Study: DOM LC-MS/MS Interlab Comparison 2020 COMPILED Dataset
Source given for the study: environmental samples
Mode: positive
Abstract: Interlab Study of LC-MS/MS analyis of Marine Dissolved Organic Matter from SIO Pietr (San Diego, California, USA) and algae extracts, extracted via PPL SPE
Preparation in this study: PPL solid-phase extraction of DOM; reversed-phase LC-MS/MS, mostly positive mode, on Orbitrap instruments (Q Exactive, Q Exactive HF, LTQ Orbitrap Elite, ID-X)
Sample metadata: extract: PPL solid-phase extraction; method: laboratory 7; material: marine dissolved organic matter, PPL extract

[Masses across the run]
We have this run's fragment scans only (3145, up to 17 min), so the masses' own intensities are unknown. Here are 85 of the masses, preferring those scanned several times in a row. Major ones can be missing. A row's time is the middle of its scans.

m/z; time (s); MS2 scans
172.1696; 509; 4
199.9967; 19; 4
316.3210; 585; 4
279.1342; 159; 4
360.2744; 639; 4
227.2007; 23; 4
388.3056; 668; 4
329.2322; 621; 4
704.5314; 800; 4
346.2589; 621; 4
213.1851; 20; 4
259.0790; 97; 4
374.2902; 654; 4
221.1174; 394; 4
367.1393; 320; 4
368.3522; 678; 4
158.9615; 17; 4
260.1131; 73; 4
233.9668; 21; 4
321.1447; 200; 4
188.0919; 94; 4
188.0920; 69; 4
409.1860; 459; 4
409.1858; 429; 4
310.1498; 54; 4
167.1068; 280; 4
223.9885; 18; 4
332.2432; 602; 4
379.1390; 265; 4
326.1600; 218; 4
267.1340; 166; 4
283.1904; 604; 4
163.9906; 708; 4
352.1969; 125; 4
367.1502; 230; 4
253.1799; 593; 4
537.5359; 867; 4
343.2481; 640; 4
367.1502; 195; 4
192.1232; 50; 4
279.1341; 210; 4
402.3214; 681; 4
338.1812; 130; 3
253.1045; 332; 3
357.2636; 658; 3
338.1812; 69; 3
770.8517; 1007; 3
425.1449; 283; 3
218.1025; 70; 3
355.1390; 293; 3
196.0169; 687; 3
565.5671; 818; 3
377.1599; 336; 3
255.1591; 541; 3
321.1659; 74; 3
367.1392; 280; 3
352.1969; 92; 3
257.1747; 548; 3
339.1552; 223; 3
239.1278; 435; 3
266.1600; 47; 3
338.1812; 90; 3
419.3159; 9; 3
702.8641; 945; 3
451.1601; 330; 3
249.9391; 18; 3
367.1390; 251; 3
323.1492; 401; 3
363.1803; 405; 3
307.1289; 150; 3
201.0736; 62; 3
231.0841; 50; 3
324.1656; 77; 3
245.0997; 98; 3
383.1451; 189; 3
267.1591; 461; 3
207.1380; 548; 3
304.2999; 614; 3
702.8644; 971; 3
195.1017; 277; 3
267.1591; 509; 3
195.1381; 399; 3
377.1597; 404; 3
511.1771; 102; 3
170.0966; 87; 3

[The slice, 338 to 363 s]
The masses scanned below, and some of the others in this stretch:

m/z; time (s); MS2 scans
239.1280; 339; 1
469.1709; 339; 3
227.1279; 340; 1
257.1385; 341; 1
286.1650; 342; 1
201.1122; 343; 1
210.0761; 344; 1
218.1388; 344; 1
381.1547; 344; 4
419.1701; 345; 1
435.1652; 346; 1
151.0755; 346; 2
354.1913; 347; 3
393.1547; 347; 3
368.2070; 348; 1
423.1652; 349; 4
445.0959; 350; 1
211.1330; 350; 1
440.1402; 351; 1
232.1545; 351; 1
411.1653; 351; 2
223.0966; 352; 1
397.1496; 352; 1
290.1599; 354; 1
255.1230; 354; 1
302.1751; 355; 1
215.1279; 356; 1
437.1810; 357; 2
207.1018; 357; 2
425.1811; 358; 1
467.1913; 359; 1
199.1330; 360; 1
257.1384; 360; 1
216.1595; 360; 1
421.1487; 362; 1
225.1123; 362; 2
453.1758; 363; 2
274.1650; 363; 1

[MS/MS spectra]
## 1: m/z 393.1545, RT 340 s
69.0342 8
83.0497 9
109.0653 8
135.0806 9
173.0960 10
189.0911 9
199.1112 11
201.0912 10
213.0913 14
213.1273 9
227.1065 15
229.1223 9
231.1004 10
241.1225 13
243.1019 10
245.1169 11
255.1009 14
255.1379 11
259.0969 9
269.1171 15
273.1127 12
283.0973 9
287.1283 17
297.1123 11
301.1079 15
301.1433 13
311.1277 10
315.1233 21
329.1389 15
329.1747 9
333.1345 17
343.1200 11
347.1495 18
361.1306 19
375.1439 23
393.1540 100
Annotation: Likely formula C20H24O8 ([M+H]+, ion C20H25O8+).
Ranked candidates for C20H24O8 [M+H]+: CC1=CC(=O)C(O)C2(C)C1CC1OC(=O)C(C)C(CC(=O)O)C13COC(=O)C23: 0.07; COC(=O)C(C)C1OC(=O)C=C2C1C(O)C1OC(=O)C3(C)CC4OC4C2(C)C13 (in silico): 0.05; COC1C2OC(=O)C3C2C(C)(C)OC32C3OC3C3(CC(C(C)=O)C(=O)O3)C12C (in silico): 0.03; none of these: 0.85
Peak assignments: 393.1540: C20H25O8+ (precursor); 347.1495: C19H23O6+ (loss of CH2O2); 333.1345: C18H21O6+ (loss of C2H4O2); 329.1389: C19H21O5+ (loss of CH2O2 + H2O); 315.1233: C18H19O5+ (loss of C2H6O3); 301.1079: C17H17O5+ (loss of C3H8O3); 297.1123: C18H17O4+; 287.1283: C17H19O4+; 283.0973: C17H15O4+; 273.1127: C16H17O4+; 259.0969: C15H15O4+; 255.1379: C17H19O2+; 243.1019: C15H15O3+; 241.1225: C16H17O2+; 229.1223: C15H17O2+; 227.1065: C15H15O2+; 213.1273: C15H17O+; 213.0913: C14H13O2+; 201.0912: C13H13O2+; 189.0911: C12H13O2+; 173.0960: C12H13O+; 135.0806: C9H11O+; 109.0653: C7H9O+; 83.0497: C5H7O+; 69.0342: C4H5O+

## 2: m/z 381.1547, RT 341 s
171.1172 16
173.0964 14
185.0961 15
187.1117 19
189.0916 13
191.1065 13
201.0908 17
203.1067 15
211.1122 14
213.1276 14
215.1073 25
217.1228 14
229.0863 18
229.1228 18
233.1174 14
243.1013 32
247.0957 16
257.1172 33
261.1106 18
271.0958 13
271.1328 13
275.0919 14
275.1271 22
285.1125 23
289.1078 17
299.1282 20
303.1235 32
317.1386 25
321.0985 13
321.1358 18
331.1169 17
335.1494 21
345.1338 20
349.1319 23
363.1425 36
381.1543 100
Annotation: Likely formula C19H24O8 ([M+H]+, ion C19H25O8+).
Peak assignments: 381.1543: C19H25O8+ (precursor); 345.1338: C19H21O6+ (loss of 2 H2O); 335.1494: C18H23O6+ (loss of CH2O2); 321.0985: C16H17O7+ (loss of C3H8O); 317.1386: C18H21O5+ (loss of CH2O2 + H2O); 303.1235: C17H19O5+ (loss of C2H6O3); 299.1282: C18H19O4+; 289.1078: C16H17O5+ (loss of C3H8O3); 285.1125: C17H17O4+; 275.0919: C15H15O5+; 257.1172: C16H17O3+; 233.1174: C14H17O3+; 229.1228: C15H17O2+; 229.0863: C14H13O3+; 217.1228: C14H17O2+; 215.1073: C14H15O2+; 213.1276: C15H17O+; 211.1122: C15H15O+; 203.1067: C13H15O2+; 201.0908: C13H13O2+; 191.1065: C12H15O2+; 189.0916: C12H13O2+; 187.1117: C13H15O+; 185.0961: C13H13O+; 173.0964: C12H13O+; 171.1172: C13H15+

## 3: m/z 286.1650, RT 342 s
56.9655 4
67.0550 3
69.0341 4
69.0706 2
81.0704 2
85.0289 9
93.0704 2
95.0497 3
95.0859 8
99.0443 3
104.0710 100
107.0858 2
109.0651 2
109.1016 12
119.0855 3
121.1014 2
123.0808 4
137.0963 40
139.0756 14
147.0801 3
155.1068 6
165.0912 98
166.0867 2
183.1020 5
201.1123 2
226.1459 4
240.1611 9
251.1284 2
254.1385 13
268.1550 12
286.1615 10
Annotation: Ion formula C14H24NO5+; adduct and structure open.
Peak assignments: 268.1550: C14H22NO4+ (loss of H2O); 240.1611: C13H22NO3+ (loss of CH2O2); 183.1020: C10H15O3+; 165.0912: C10H13O2+; 155.1068: C9H15O2+; 139.0756: C8H11O2+; 137.0963: C9H13O+; 123.0808: C8H11O+; 109.1016: C8H13+; 104.0710: C4H10NO2+; 95.0859: C7H11+; 85.0289: C4H5O2+; 69.0341: C4H5O+

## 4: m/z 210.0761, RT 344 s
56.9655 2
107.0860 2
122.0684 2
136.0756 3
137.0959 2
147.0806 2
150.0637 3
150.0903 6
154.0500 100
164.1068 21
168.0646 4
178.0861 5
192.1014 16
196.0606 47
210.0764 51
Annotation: Likely formula C10H11NO4 ([M+H]+, ion C10H12NO4+).
Peak assignments: 210.0764: C10H12NO4+ (precursor); 196.0606: C9H10NO4+ (loss of CH2); 154.0500: C7H8NO3+ (loss of C3H4O)

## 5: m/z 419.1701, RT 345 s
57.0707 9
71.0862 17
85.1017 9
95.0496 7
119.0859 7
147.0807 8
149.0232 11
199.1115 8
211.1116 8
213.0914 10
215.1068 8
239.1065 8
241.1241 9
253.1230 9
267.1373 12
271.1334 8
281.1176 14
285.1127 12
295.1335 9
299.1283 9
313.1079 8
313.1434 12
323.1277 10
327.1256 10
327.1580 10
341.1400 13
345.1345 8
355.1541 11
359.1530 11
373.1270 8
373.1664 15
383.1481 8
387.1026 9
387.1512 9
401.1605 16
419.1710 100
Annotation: Ion formula C22H27O8+; adduct and structure open.
Peak assignments: 419.1710: C22H27O8+ (precursor); 401.1605: C22H25O7+ (loss of H2O); 373.1664: C21H25O6+ (loss of CH2O2); 345.1345: C19H21O6+ (loss of C3H6O2); 341.1400: C20H21O5+ (loss of C2H6O3); 313.1079: C18H17O5+; 299.1283: C18H19O4+; 295.1335: C19H19O3+; 285.1127: C17H17O4+; 281.1176: C18H17O3+; 271.1334: C17H19O3+; 253.1230: C17H17O2+; 241.1241: C16H17O2+; 239.1065: C16H15O2+; 215.1068: C14H15O2+; 213.0914: C14H13O2+; 211.1116: C15H15O+; 199.1115: C14H15O+; 149.0232: C8H5O3+; 147.0807: C10H11O+; 119.0859: C9H11+; 95.0496: C6H7O+; 85.1017: C6H13+; 71.0862: C5H11+; 57.0707: C4H9+

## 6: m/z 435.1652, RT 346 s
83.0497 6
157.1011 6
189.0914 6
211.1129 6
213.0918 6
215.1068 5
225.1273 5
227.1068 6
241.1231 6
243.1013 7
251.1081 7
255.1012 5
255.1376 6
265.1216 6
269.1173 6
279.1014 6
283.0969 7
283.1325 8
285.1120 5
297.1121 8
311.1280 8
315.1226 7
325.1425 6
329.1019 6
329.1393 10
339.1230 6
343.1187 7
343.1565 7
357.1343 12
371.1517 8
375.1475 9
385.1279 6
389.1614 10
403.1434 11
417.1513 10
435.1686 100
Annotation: Likely formula C22H26O9 ([M+H]+, ion C22H27O9+).
Peak assignments: 435.1686: C22H27O9+ (precursor); 389.1614: C21H25O7+ (loss of CH2O2); 357.1343: C20H21O6+ (loss of C2H6O3); 343.1187: C19H19O6+ (loss of C3H8O3); 339.1230: C20H19O5+; 329.1393: C19H21O5+; 311.1280: C19H19O4+; 283.0969: C17H15O4+; 269.1173: C17H17O3+; 251.1081: C17H15O2+; 241.1231: C16H17O2+; 227.1068: C15H15O2+; 225.1273: C16H17O+; 215.1068: C14H15O2+; 213.0918: C14H13O2+; 211.1129: C15H15O+; 189.0914: C12H13O2+; 157.1011: C12H13+; 83.0497: C5H7O+

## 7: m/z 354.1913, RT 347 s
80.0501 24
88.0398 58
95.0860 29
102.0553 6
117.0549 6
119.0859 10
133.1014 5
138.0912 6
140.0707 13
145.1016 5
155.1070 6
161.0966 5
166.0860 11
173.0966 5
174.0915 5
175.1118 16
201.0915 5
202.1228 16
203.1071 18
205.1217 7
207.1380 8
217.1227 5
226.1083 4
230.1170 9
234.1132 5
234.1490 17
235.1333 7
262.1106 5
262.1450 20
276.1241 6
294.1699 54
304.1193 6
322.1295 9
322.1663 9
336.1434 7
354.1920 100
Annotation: Likely formula C18H27NO6 ([M+H]+, ion C18H28NO6+).
Ranked candidates for C18H27NO6 [M+H]+: COC(=O)CC1C(C(C)=CC=CC(C)C(=O)OC)CNC1C(=O)OC (in silico): 0.14; none of these: 0.86
Peak assignments: 354.1920: C18H28NO6+ (precursor); 322.1663: C17H24NO5+ (loss of CH4O); 276.1241: C15H18NO4+; 262.1450: C15H20NO3+ (loss of C3H8O3); 235.1333: C14H19O3+; 234.1490: C14H20NO2+; 234.1132: C13H16NO3+; 226.1083: C11H16NO4+; 217.1227: C14H17O2+; 207.1380: C13H19O2+; 203.1071: C13H15O2+; 202.1228: C13H16NO+; 175.1118: C12H15O+; 174.0915: C11H12NO+; 173.0966: C12H13O+; 166.0860: C9H12NO2+; 161.0966: C11H13O+; 155.1070: C9H15O2+; 145.1016: C11H13+; 140.0707: C7H10NO2+; 138.0912: C8H12NO+; 133.1014: C10H13+; 119.0859: C9H11+; 117.0549: C5H9O3+; 102.0553: C4H8NO2+; 95.0860: C7H11+; 88.0398: C3H6NO2+; 80.0501: C5H6N+

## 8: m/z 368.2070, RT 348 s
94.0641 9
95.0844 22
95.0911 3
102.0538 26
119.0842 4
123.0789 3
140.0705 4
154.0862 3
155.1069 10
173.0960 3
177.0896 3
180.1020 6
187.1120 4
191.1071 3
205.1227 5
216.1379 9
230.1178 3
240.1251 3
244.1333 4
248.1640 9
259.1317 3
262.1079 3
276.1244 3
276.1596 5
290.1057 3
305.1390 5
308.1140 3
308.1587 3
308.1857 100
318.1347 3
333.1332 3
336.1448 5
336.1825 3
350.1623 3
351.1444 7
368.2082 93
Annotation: Ion formula C19H30NO6+; adduct and structure open.

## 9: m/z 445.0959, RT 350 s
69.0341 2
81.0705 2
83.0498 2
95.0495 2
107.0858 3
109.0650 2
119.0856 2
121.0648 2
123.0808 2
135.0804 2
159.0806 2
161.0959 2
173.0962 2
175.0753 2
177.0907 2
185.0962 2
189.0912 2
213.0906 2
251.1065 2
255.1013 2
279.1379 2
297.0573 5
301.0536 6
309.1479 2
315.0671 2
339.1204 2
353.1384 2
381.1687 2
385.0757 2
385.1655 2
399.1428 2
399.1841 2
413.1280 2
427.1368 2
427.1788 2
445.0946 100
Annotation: Likely formula C16H22O13 ([M+Na]+, ion C16H22NaO13+). This ion alone may not settle the call.
Peak assignments: 445.0946: C16H22NaO13+ (precursor); 385.0757: C14H18NaO11+ (loss of C2H4O2); 301.0536: C10H14NaO9+; 189.0912: C12H13O2+; 185.0962: C13H13O+; 177.0907: C11H13O2+; 175.0753: C11H11O2+; 173.0962: C12H13O+; 161.0959: C11H13O+; 159.0806: C11H11O+; 135.0804: C9H11O+; 123.0808: C8H11O+; 121.0648: C8H9O+; 119.0856: C9H11+; 109.0650: C7H9O+; 107.0858: C8H11+; 95.0495: C6H7O+; 83.0498: C5H7O+; 81.0705: C6H9+; 69.0341: C4H5O+

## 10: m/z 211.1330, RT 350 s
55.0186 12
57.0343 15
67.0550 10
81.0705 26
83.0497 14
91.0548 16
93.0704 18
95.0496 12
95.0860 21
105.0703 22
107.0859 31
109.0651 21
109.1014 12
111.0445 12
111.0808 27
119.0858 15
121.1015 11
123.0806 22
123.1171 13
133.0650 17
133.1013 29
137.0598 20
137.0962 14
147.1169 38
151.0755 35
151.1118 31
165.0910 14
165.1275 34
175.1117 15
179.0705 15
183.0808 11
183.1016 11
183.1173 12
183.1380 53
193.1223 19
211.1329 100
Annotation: Likely formula C12H18O3 ([M+H]+, ion C12H19O3+).
Peak assignments: 211.1329: C12H19O3+ (precursor); 193.1223: C12H17O2+ (loss of H2O); 183.1380: C11H19O2+ (loss of CO); 183.1016: C10H15O3+ (loss of C2H4); 175.1117: C12H15O+ (loss of 2 H2O); 165.1275: C11H17O+ (loss of CH2O2); 165.0910: C10H13O2+ (loss of C2H6O); 151.1118: C10H15O+ (loss of C2H4O2); 151.0755: C9H11O2+ (loss of C3H8O); 147.1169: C11H15+ (loss of CH2O2 + H2O); 137.0962: C9H13O+ (loss of C3H6O2); 137.0598: C8H9O2+ (loss of C4H10O); 133.1013: C10H13+ (loss of C2H6O3); 133.0650: C9H9O+; 123.1171: C9H15+ (loss of C3H4O3); 123.0806: C8H11O+ (loss of C4H8O2); 121.1015: C9H13+ (loss of C3H6O3); 119.0858: C9H11+ (loss of C3H8O3); 111.0808: C7H11O+; 111.0445: C6H7O2+; 109.1014: C8H13+; 109.0651: C7H9O+; 107.0859: C8H11+; 105.0703: C8H9+; 95.0860: C7H11+; 95.0496: C6H7O+; 93.0704: C7H9+; 91.0548: C7H7+; 83.0497: C5H7O+; 81.0705: C6H9+; 67.0550: C5H7+; 57.0343: C3H5O+; 55.0186: C3H3O+

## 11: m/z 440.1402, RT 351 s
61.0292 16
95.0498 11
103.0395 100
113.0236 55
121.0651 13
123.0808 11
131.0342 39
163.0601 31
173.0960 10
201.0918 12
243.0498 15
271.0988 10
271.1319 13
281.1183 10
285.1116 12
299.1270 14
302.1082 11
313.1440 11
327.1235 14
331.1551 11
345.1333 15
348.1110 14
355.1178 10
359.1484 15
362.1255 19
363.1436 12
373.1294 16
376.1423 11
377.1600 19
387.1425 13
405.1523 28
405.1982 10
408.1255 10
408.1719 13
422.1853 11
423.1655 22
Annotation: Elutes with scan 9, and the two masses fit one molecule, C16H22O13, as [M+Na]+ there and [M+NH4]+ here. The ion is then C16H26NO13+.

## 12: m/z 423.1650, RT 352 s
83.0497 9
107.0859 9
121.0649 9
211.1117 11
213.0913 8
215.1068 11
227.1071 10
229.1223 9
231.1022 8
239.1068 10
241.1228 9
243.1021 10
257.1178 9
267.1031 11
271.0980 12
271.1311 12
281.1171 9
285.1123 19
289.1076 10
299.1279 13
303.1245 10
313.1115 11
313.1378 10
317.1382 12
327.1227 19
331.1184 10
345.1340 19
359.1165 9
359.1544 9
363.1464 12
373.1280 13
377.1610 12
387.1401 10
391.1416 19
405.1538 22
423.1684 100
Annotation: Likely formula C21H26O9 ([M+H]+, ion C21H27O9+).
Peak assignments: 423.1684: C21H27O9+ (precursor); 377.1610: C20H25O7+ (loss of CH2O2); 345.1340: C19H21O6+ (loss of C2H6O3); 331.1184: C18H19O6+ (loss of C3H8O3); 303.1245: C17H19O5+; 299.1279: C18H19O4+; 289.1076: C16H17O5+; 285.1123: C17H17O4+; 271.0980: C16H15O4+; 257.1178: C16H17O3+; 243.1021: C15H15O3+; 241.1228: C16H17O2+; 239.1068: C16H15O2+; 231.1022: C14H15O3+; 229.1223: C15H17O2+; 227.1071: C15H15O2+; 215.1068: C14H15O2+; 213.0913: C14H13O2+; 211.1117: C15H15O+; 121.0649: C8H9O+; 107.0859: C8H11+; 83.0497: C5H7O+

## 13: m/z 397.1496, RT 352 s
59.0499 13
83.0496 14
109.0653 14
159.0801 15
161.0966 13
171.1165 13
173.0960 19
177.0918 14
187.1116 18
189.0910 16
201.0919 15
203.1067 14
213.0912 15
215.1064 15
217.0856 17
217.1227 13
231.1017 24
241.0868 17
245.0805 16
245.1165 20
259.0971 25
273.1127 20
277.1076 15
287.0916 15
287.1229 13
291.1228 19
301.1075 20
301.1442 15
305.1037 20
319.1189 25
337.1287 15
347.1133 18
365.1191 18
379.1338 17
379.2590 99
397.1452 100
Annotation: Likely formula C19H24O9 ([M+H]+, ion C19H25O9+).
Peak assignments: 347.1133: C18H19O7+; 337.1287: C17H21O7+ (loss of C2H4O2); 319.1189: C17H19O6+ (loss of C2H6O3); 305.1037: C16H17O6+ (loss of C3H8O3); 301.1442: C18H21O4+ (loss of CH4O5); 301.1075: C17H17O5+; 291.1228: C16H19O5+; 287.0916: C16H15O5+; 277.1076: C15H17O5+; 273.1127: C16H17O4+; 259.0971: C15H15O4+; 231.1017: C14H15O3+; 217.1227: C14H17O2+; 215.1064: C14H15O2+; 213.0912: C14H13O2+; 203.1067: C13H15O2+; 201.0919: C13H13O2+; 189.0910: C12H13O2+; 187.1116: C13H15O+; 177.0918: C11H13O2+; 173.0960: C12H13O+; 171.1165: C13H15+; 161.0966: C11H13O+; 159.0801: C11H11O+; 109.0653: C7H9O+; 83.0496: C5H7O+; 59.0499: C3H7O+

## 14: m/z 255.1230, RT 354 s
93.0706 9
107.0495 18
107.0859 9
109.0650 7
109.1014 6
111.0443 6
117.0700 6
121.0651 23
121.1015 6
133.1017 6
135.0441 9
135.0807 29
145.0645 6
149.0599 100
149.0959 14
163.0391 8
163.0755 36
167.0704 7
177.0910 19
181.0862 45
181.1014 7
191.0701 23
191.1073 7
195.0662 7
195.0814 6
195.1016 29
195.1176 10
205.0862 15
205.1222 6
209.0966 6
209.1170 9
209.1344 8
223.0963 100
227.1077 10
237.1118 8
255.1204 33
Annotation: Likely formula C13H18O5 ([M+H]+, ion C13H19O5+).
Peak assignments: 223.0963: C12H15O4+ (loss of CH4O); 209.1170: C12H17O3+ (loss of CH2O2); 205.0862: C12H13O3+; 195.1016: C11H15O3+ (loss of C2H4O2); 195.0662: C10H11O4+ (loss of C3H8O); 191.1073: C12H15O2+ (loss of CH2O2 + H2O); 191.0701: C11H11O3+; 181.0862: C10H13O3+ (loss of C3H6O2); 177.0910: C11H13O2+ (loss of C2H6O3); 167.0704: C9H11O3+ (loss of C4H8O2); 163.0755: C10H11O2+ (loss of C3H8O3); 149.0959: C10H13O+; 149.0599: C9H9O2+; 145.0645: C10H9O+; 135.0807: C9H11O+; 135.0441: C8H7O2+; 133.1017: C10H13+; 121.1015: C9H13+; 121.0651: C8H9O+; 117.0700: C9H9+; 111.0443: C6H7O2+; 109.1014: C8H13+; 109.0650: C7H9O+; 107.0859: C8H11+; 107.0495: C7H7O+; 93.0706: C7H9+

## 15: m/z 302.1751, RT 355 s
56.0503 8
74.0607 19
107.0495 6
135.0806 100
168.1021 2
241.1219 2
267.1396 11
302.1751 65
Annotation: Tentatively 4-[2-[4-(3-amino-2-hydroxypropoxy)phenyl]propan-2-yl]phenol, CC(C)(c1ccc(O)cc1)c1ccc(OCC(O)CN)cc1 (C18H23NO3, [M+H]+). Class: Benzene and substituted derivatives.
Ranked candidates: 4-[2-[4-(3-amino-2-hydroxypropoxy)phenyl]propan-2-yl]phenol, CC(C)(c1ccc(O)cc1)c1ccc(OCC(O)CN)cc1 as [M+H]+: 0.60; 4-[2-[4-(oxiran-2-ylmethoxy)phenyl]propan-2-yl]phenol, CC(C)(c1ccc(O)cc1)c1ccc(OCC2CO2)cc1 as [M+NH4]+: 0.03; none of these: 0.37
Peak assignments: 302.1751: C18H24NO3+ (precursor); 267.1396: C18H19O2+ (loss of H2O + NH3); 135.0806: C9H11O+; 107.0495: C7H7O+; 74.0607: C3H8NO+; 56.0503: C3H6N+

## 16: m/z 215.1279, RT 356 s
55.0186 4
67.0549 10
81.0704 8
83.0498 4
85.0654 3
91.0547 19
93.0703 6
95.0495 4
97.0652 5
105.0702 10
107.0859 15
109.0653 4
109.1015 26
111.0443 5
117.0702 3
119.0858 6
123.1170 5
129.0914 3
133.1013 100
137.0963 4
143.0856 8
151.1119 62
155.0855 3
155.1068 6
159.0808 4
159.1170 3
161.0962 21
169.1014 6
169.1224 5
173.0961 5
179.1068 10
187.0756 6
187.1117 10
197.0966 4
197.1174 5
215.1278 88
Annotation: A weak lead: FA 11:2;O2, C11H18O4, [M+H]+.
Peak assignments: 215.1278: C11H19O4+ (precursor); 197.1174: C11H17O3+ (loss of H2O); 179.1068: C11H15O2+ (loss of 2 H2O); 169.1224: C10H17O2+ (loss of CH2O2); 161.0962: C11H13O+ (loss of 3 H2O); 155.1068: C9H15O2+ (loss of C2H4O2); 151.1119: C10H15O+ (loss of CH2O2 + H2O); 143.0856: C11H11+; 133.1013: C10H13+; 123.1170: C9H15+ (loss of C2H4O4); 119.0858: C9H11+; 111.0443: C6H7O2+; 109.1015: C8H13+; 107.0859: C8H11+; 105.0702: C8H9+; 97.0652: C6H9O+; 93.0703: C7H9+; 91.0547: C7H7+; 83.0498: C5H7O+; 81.0704: C6H9+; 67.0549: C5H7+

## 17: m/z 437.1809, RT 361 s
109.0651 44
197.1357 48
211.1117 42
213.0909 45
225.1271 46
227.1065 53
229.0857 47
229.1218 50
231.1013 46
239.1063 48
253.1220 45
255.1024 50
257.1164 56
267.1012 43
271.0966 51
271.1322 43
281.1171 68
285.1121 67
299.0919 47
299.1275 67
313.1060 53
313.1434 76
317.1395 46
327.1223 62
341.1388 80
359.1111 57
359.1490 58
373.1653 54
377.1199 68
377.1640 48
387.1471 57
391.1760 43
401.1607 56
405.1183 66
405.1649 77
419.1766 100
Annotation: Likely formula C22H28O9 ([M+H]+, ion C22H29O9+).

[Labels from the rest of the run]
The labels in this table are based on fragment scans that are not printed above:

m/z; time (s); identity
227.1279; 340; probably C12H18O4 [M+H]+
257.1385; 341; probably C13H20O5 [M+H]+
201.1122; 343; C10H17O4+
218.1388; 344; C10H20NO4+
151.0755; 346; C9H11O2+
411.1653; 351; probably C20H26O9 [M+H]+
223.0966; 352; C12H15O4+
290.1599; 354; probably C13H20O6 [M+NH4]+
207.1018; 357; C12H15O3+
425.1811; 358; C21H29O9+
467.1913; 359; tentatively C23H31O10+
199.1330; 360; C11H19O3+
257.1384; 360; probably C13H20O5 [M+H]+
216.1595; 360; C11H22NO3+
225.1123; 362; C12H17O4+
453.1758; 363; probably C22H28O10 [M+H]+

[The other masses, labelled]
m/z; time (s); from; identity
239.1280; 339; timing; probably [M+H-H2O]+ of the molecule that gives 257.1385 (C13H20O5)
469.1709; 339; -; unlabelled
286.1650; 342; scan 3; C14H24NO5+
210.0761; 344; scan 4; probably C10H11NO4 [M+H]+
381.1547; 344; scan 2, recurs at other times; probably C19H24O8 [M+H]+ (perhaps background, or a peak's tail)
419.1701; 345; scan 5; C22H27O8+
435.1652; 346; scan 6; probably C22H26O9 [M+H]+
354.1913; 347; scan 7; probably C18H27NO6 [M+H]+
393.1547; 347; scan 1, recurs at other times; probably C20H24O8 [M+H]+ (perhaps background, or a peak's tail)
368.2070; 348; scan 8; probably C19H30NO6+
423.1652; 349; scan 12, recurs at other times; probably C21H26O9 [M+H]+ (perhaps background, or a peak's tail)
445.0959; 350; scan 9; probably C16H22O13 [M+Na]+
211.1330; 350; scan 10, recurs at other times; probably C12H18O3 [M+H]+ (perhaps background, or a peak's tail)
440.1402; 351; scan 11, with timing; probably [M+NH4]+ of the molecule that gives 445.0959 (C16H22O13)
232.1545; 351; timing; probably [M+NH4]+ of the molecule that gives 215.1279 (tentatively FA 11:2;O2)
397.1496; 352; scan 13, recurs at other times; probably C19H24O9 [M+H]+ (perhaps background, or a peak's tail)
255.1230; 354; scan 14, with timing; probably [M+H-H2O]+ of the molecule that gives 290.1599 (C13H20O6)
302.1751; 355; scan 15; tentatively 4-[2-[4-(3-amino-2-hydroxypropoxy)phenyl]propan-2-yl]phenol, C18H23NO3 [M+H]+, usually a lab contaminant
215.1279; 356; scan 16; tentatively FA 11:2;O2, C11H18O4 [M+H]+
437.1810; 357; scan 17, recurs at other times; probably C22H28O9 [M+H]+ (perhaps background, or a peak's tail)
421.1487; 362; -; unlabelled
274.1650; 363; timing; probably [M+NH4]+ of the molecule that gives 257.1384 (C13H20O5)

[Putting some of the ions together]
- At 341 s, 2 masses probably come from one molecule, C13H20O5: 257.1385 [M+H]+ and 239.1280 [M+H-H2O]+.
- At 350 s, 2 masses probably come from one molecule, C16H22O13: 445.0959 [M+Na]+ and 440.1402 [M+NH4]+.
- At 354 s, 2 masses probably come from one molecule, C13H20O6: 290.1599 [M+NH4]+ and 255.1230 [M+H-H2O]+.
- At 356 s, 2 masses probably come from one molecule, tentatively FA 11:2;O2 (C11H18O4): 215.1279 [M+H]+ and 232.1545 [M+NH4]+.
- At 360 s, 2 masses probably come from one molecule, C13H20O5: 257.1384 [M+H]+ and 274.1650 [M+NH4]+.